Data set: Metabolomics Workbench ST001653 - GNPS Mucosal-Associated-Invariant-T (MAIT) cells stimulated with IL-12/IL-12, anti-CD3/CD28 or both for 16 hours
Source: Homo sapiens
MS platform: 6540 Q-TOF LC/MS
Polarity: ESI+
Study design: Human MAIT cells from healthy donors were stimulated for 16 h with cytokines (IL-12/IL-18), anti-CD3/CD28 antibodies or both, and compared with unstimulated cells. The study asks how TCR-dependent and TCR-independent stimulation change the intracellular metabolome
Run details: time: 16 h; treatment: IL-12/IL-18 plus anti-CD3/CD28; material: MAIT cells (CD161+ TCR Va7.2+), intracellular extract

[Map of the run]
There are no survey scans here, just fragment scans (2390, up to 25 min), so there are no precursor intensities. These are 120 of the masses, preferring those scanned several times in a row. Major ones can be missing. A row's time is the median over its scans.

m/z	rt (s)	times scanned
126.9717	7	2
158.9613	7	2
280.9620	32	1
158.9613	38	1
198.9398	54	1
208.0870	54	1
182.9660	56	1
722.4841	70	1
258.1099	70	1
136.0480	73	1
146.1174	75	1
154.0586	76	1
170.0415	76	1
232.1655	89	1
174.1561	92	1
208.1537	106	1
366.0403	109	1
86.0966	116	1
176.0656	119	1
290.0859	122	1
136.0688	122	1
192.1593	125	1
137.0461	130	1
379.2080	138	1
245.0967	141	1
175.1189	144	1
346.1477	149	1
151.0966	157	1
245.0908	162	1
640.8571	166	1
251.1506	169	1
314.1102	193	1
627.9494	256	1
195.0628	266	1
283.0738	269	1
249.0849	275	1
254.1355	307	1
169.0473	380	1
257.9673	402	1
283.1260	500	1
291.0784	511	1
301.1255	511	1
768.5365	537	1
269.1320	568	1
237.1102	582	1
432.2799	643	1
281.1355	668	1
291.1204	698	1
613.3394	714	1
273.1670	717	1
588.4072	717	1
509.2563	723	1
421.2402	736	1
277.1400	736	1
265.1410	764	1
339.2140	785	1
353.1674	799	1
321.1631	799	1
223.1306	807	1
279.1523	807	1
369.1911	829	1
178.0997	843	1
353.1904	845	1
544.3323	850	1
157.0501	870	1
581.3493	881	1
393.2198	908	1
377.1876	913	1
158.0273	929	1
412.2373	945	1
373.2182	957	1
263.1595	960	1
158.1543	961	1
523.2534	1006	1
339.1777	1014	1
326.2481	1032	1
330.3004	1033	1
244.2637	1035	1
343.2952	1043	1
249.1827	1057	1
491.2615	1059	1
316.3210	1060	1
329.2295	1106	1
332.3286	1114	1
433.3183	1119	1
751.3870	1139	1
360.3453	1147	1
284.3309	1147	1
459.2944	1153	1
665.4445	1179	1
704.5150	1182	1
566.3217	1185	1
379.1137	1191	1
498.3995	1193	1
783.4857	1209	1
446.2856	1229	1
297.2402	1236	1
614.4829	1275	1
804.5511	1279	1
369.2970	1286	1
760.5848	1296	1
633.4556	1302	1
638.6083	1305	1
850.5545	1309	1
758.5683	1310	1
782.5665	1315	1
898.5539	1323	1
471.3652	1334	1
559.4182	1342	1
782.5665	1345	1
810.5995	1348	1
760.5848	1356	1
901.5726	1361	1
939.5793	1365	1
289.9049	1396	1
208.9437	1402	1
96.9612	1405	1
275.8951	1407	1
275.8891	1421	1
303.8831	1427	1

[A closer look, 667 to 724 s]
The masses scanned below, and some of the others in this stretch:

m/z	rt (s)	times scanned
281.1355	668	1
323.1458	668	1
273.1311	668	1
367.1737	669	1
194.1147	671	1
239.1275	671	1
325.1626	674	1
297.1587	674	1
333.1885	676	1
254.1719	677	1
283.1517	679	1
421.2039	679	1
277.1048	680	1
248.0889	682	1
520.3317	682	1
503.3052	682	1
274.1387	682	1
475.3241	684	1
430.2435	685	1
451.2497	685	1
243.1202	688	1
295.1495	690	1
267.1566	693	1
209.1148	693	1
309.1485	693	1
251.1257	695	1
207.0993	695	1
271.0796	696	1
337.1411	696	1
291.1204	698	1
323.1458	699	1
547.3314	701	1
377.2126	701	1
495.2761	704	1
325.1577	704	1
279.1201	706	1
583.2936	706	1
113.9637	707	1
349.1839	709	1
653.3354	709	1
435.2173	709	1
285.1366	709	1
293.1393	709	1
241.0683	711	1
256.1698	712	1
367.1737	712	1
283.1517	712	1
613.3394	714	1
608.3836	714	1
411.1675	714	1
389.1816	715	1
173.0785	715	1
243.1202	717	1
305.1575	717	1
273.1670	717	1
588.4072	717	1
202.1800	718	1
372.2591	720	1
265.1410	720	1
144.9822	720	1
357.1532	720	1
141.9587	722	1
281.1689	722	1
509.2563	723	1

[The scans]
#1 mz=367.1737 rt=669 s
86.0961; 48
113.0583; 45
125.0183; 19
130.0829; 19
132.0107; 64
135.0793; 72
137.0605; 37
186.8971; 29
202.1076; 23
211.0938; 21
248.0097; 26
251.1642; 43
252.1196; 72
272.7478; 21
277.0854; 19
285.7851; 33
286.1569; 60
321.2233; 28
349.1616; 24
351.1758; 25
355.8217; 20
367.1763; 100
Fragments with one fitting formula: 137.0605 C8H9O2+, 86.0961 C5H12N+. Possible markers: 86.0961 (leucine or isoleucine immonium). No formula scored well. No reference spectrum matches.

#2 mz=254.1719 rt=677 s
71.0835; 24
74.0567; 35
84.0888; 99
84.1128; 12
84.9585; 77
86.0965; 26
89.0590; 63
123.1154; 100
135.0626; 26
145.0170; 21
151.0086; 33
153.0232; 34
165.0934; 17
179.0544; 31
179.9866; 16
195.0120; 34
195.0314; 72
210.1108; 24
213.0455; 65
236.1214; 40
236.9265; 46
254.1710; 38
Fragments with one fitting formula: 89.0590 C4H9O2+, 86.0965 C5H12N+. Possible markers: 89.0590 (polyethylene glycol unit), 86.0965 (leucine or isoleucine immonium). No formula scored well. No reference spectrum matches.

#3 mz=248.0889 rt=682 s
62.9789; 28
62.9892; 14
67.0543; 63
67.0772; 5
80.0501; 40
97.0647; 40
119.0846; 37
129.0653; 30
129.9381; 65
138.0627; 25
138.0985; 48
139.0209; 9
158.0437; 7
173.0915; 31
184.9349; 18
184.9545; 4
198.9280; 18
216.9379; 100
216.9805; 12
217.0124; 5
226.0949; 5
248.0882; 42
Fragments with one fitting formula: 173.0915 C7H13N2O3+, 129.0653 C5H9N2O2+, 97.0647 C6H9O+, 80.0501 C5H6N+, 67.0543 C5H7+. No formula scored well. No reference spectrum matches.

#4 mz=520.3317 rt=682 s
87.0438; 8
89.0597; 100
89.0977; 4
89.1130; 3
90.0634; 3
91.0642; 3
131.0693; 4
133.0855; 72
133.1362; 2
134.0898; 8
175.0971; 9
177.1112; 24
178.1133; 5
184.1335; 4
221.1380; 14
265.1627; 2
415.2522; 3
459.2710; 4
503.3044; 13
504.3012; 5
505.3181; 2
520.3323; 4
[M+NH4]+, C22H46O12, OCCOCCOCCOCCOCCOCCOCCOCCOCCOCCOCCO, undecaethylene glycol [level 2]. Compound class: Organooxygen compounds.
Assigned peaks:
  520.3323 = precursor
  503.3044 = C22H47O12+ loss of NH3
  221.1380 = C10H21O5+ (piece *CCOCCOCCOCCOCCO)
  177.1112 = C8H17O4+ (piece *CCOCCOCCOCCO)
  175.0971 = C8H15O4+
  133.0855 = C6H13O3+ (piece *CCOCCOCCO)
  131.0693 = C6H11O3+
  89.0597 = C4H9O2+ (piece *CCOCCO)
  87.0438 = C4H7O2+

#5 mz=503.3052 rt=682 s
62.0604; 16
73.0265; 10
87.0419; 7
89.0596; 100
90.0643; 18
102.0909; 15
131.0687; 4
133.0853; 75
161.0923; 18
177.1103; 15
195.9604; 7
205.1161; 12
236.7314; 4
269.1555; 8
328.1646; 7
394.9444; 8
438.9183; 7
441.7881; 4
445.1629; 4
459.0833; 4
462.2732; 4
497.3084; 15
Appears at about the same time as scan 4, and together they fit one molecule, C22H46O12, as [M+NH4]+ there and [M+H]+ here. [M+H]+ of C22H46O12, probably undecaethylene glycol, OCCOCCOCCOCCOCCOCCOCCOCCOCCOCCOCCO. (p = 0.83). Likely class: Organooxygen compounds.
Chance of each structure for C22H46O12 [M+H]+:
  undecaethylene glycol, OCCOCCOCCOCCOCCOCCOCCOCCOCCOCCOCCO 83%
  other 17%
Assigned peaks:
  133.0853 = C6H13O3+ (piece *CCOCCOCCO)
  89.0596 = C4H9O2+ (piece *CCOCCO)

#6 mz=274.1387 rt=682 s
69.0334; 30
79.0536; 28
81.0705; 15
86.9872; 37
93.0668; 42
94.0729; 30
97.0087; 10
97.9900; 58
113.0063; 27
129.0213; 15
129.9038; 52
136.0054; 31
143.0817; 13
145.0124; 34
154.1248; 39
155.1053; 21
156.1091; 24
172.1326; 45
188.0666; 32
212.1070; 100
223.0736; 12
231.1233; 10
Fragments with one fitting formula: 143.0817 C6H11N2O2+, 81.0705 C6H9+, 79.0536 C6H7+. No formula scored well. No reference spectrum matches.

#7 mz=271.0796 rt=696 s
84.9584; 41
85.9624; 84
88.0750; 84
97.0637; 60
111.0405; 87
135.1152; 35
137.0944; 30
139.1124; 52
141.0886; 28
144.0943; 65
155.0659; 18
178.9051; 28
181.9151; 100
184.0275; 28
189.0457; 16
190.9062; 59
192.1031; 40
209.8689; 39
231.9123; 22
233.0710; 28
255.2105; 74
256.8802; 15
Fragments with one fitting formula: 88.0750 C4H10NO+. No formula scored well. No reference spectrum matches.

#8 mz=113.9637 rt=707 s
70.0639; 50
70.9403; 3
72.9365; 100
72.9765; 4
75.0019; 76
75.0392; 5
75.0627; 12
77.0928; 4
Likely inorganic or metal-containing ion. A better scan would help confirm this. (p = 0.78)

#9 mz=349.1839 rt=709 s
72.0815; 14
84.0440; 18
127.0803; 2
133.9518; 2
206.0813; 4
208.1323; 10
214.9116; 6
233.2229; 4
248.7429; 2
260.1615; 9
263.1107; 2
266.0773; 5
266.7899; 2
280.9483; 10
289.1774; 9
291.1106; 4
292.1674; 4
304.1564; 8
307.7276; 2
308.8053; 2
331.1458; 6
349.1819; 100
Fragments with one fitting formula: 84.0440 C4H6NO+, 72.0815 C4H10N+. Possible markers: 84.0440 (glutamate or glutamine fragment). No formula scored well. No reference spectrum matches.

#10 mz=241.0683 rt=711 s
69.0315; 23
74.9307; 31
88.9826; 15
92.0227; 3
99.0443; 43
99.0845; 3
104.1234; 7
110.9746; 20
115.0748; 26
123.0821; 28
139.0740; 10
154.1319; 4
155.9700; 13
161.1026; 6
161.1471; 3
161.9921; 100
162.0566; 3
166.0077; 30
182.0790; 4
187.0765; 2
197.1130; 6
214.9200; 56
Best ion formula, uncertain: C9H14NaO6+.

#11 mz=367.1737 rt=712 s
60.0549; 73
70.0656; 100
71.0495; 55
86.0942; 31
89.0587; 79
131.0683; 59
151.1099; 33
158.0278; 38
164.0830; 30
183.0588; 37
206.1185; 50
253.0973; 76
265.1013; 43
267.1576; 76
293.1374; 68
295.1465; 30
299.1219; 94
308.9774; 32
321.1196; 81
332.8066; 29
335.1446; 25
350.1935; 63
Fragments with one fitting formula: 71.0495 C4H7O+, 70.0656 C4H8N+. Possible markers: 70.0656 (proline immonium). No formula scored well. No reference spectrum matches.

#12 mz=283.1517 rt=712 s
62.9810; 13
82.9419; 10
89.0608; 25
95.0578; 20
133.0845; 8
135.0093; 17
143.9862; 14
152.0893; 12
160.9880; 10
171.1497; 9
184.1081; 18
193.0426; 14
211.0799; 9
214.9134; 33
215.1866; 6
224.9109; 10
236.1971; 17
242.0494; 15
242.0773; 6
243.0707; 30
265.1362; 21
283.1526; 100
Best ion formula, uncertain: C13H24NaO5+. The call may need more than this one scan. Much of the strong signal is not assigned to this ion.

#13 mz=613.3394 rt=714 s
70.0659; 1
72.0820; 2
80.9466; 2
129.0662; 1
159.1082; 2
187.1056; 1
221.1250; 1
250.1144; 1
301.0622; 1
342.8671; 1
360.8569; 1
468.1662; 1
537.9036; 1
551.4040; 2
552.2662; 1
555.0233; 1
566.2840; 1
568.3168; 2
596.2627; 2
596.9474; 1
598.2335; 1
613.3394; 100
Neutral losses: CH3NO to 568.3168. Fragments with one fitting formula: 70.0659 C4H8N+. Possible markers: 70.0659 (proline immonium). No formula scored well. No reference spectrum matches.

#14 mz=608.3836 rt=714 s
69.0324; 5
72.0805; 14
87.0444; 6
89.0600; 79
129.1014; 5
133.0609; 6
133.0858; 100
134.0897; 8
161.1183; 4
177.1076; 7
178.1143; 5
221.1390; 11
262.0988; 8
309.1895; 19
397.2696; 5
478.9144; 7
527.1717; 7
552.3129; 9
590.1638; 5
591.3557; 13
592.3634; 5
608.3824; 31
[M+NH4]+ of C26H54O14, probably HO-PEG13-OH, OCCOCCOCCOCCOCCOCCOCCOCCOCCOCCOCCOCCOCCO. (p = 0.83).
Chance of each structure for C26H54O14 [M+NH4]+:
  HO-PEG13-OH, OCCOCCOCCOCCOCCOCCOCCOCCOCCOCCOCCOCCOCCO 83%
  other 17%
Assigned peaks:
  608.3824 = precursor
  591.3557 = C26H55O14+ loss of NH3
  309.1895 = C14H29O7+ (piece *CCOCCOCCOCCOCCOCCOCCO)
  221.1390 = C10H21O5+ (piece *CCOCCOCCOCCOCCO)
  133.0858 = C6H13O3+ (piece *CCOCCOCCO)
  89.0600 = C4H9O2+ (piece *CCOCCO)
  87.0444 = C4H7O2+

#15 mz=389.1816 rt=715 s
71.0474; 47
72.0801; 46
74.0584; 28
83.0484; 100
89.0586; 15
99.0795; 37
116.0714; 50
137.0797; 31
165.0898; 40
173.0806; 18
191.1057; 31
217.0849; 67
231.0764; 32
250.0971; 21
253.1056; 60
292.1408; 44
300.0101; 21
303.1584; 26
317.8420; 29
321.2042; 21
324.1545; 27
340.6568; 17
Fragments with one fitting formula: 116.0714 C5H10NO2+, 72.0801 C4H10N+. Formula candidates: C19H25N4O5+, score 0.29. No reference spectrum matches.

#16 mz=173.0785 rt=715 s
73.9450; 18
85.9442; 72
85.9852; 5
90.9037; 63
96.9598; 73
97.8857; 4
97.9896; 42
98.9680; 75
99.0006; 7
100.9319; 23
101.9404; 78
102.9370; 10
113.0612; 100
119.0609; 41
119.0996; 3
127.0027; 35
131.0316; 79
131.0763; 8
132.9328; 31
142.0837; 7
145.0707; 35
Neutral losses: C3H6 to 131.0316. Fragments with one fitting formula: 119.0609 C7H7N2+. No formula scored well. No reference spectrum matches.

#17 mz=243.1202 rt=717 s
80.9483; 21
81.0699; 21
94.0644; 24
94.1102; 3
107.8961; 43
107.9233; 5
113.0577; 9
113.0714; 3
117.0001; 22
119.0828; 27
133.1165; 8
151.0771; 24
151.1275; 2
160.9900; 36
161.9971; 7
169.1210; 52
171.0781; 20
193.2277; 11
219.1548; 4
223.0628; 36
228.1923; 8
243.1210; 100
Neutral losses: C2H2O3 to 169.1210. Fragments with one fitting formula: 113.0714 C5H9N2O+, 94.0644 C6H8N+, 81.0699 C6H9+. No formula scored well. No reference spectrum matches.

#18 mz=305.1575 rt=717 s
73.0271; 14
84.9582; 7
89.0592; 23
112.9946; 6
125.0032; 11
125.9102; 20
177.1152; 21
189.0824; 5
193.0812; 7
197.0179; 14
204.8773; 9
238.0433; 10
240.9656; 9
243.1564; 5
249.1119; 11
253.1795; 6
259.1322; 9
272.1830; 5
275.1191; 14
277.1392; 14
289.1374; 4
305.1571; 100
Best ion formula, uncertain: C12H26NaO7+. A better scan would help confirm this.

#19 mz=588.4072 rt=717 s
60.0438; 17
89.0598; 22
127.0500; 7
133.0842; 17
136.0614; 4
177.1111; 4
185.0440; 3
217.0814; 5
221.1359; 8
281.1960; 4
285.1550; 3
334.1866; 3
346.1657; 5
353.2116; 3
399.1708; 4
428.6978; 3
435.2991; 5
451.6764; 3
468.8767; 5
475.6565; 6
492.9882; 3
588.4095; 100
Fragments with one fitting formula: 127.0500 C5H7N2O2+, 89.0598 C4H9O2+, 60.0438 C2H6NO+. Possible markers: 89.0598 (polyethylene glycol unit). No formula scored well. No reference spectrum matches.

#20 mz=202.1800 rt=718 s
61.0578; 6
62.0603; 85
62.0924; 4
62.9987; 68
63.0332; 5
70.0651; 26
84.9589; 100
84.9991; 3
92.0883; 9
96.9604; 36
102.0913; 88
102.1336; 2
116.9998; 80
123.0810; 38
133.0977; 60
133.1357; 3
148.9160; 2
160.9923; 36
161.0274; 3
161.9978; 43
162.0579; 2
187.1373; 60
Likely formula C11H23NO2 ([M+H]+, ion C11H24NO2+). Much of the strong signal is not assigned to this ion.

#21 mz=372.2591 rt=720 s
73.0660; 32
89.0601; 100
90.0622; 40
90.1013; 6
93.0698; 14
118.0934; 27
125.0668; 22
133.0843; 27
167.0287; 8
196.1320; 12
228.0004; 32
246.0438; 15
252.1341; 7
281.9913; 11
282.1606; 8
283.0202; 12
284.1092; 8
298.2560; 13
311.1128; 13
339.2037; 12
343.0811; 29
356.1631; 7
Fragments with one fitting formula: 93.0698 C7H9+, 89.0601 C4H9O2+. Possible markers: 89.0601 (polyethylene glycol unit). No formula scored well. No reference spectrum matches.

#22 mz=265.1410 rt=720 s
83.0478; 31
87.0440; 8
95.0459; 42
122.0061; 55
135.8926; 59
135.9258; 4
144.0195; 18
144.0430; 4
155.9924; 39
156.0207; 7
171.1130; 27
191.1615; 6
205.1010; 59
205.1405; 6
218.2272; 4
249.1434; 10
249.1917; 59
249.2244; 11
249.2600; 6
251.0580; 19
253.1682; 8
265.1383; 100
Fragments with one fitting formula: 171.1130 C8H15N2O2+, 87.0440 C4H7O2+. No formula scored well. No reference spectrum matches.

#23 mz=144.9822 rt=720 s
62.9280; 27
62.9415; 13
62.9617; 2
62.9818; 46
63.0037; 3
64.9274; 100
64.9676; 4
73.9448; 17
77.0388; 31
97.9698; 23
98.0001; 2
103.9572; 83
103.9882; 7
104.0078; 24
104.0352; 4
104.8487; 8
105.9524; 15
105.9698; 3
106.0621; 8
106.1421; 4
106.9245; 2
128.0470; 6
Likely inorganic or metal-containing ion. (p = 0.65)

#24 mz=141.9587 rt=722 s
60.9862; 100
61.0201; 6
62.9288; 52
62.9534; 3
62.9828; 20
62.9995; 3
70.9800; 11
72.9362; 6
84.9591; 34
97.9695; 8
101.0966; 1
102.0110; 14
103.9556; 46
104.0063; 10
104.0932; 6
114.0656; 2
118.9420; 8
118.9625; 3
Likely inorganic or metal-containing ion. (p = 0.80)

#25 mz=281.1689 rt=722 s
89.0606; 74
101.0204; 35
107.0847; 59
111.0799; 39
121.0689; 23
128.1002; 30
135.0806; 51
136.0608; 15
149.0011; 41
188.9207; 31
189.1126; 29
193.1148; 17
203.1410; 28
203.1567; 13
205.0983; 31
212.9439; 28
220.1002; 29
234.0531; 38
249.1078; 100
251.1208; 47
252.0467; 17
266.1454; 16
Fragments with one fitting formula: 135.0806 C9H11O+, 107.0847 C8H11+. No formula scored well. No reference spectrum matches.

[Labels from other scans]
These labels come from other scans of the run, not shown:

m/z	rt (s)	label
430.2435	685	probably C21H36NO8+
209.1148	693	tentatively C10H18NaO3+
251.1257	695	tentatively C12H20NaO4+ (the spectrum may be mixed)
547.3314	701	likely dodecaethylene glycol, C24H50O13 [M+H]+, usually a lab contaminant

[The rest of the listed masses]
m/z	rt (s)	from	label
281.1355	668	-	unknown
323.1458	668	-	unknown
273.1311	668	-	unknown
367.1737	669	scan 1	unknown
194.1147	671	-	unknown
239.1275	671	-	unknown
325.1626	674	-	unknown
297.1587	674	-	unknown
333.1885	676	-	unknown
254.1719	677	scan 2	unknown
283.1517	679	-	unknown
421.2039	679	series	probably an ethoxylated polymer, in a series 44.026 Da apart in neutral mass
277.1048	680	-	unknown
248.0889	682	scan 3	unknown
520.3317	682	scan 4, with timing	probably [M+NH4]+ of the molecule that gives 503.3052 (likely undecaethylene glycol), usually a lab contaminant
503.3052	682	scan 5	likely undecaethylene glycol, C22H46O12 [M+H]+, usually a lab contaminant
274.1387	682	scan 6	unknown
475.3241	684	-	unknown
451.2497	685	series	probably an ethoxylated polymer, in a series 44.026 Da apart in neutral mass
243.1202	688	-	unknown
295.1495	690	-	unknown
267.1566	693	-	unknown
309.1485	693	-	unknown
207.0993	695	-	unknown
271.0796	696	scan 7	unknown
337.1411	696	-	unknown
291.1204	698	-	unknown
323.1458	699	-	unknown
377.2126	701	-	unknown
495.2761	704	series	probably an ethoxylated polymer, in a series 44.026 Da apart in neutral mass
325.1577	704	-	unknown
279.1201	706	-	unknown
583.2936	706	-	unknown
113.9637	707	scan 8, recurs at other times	probably an inorganic or metal-containing ion (perhaps background, or a peak's tail)
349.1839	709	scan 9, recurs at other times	unknown (perhaps background, or a peak's tail)
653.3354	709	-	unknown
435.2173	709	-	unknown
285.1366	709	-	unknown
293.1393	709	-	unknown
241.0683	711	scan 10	tentatively C9H14NaO6+
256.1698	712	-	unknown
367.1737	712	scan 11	unknown
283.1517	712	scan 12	tentatively C13H24NaO5+ (the spectrum may be mixed)
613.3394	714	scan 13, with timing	probably [M+Na]+ of the molecule that gives 608.3836 (likely HO-PEG13-OH), usually a lab contaminant
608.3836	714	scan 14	likely HO-PEG13-OH, C26H54O14 [M+NH4]+, usually a lab contaminant
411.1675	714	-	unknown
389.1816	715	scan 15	unknown
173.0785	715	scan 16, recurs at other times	unknown (perhaps background, or a peak's tail)
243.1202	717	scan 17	unknown
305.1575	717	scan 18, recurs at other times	tentatively C12H26NaO7+ (perhaps background, or a peak's tail)
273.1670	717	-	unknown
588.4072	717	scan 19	unknown
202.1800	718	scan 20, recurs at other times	probably C11H23NO2 [M+H]+ (the spectrum may be mixed) (perhaps background, or a peak's tail)
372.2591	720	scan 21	unknown
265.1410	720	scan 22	unknown
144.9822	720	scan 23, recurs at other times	probably an inorganic or metal-containing ion (perhaps background, or a peak's tail)
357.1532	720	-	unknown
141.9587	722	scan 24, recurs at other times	probably an inorganic or metal-containing ion (perhaps background, or a peak's tail)
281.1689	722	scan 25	unknown
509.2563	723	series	probably an ethoxylated polymer, in a series 44.026 Da apart in neutral mass

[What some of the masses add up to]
- At 682 s, 2 masses probably come from one molecule, likely undecaethylene glycol (C22H46O12), usually a lab contaminant: 503.3052 [M+H]+ and 520.3317 [M+NH4]+.
- At 714 s, 2 masses probably come from one molecule, likely HO-PEG13-OH (C26H54O14), usually a lab contaminant: 608.3836 [M+NH4]+ and 613.3394 [M+Na]+.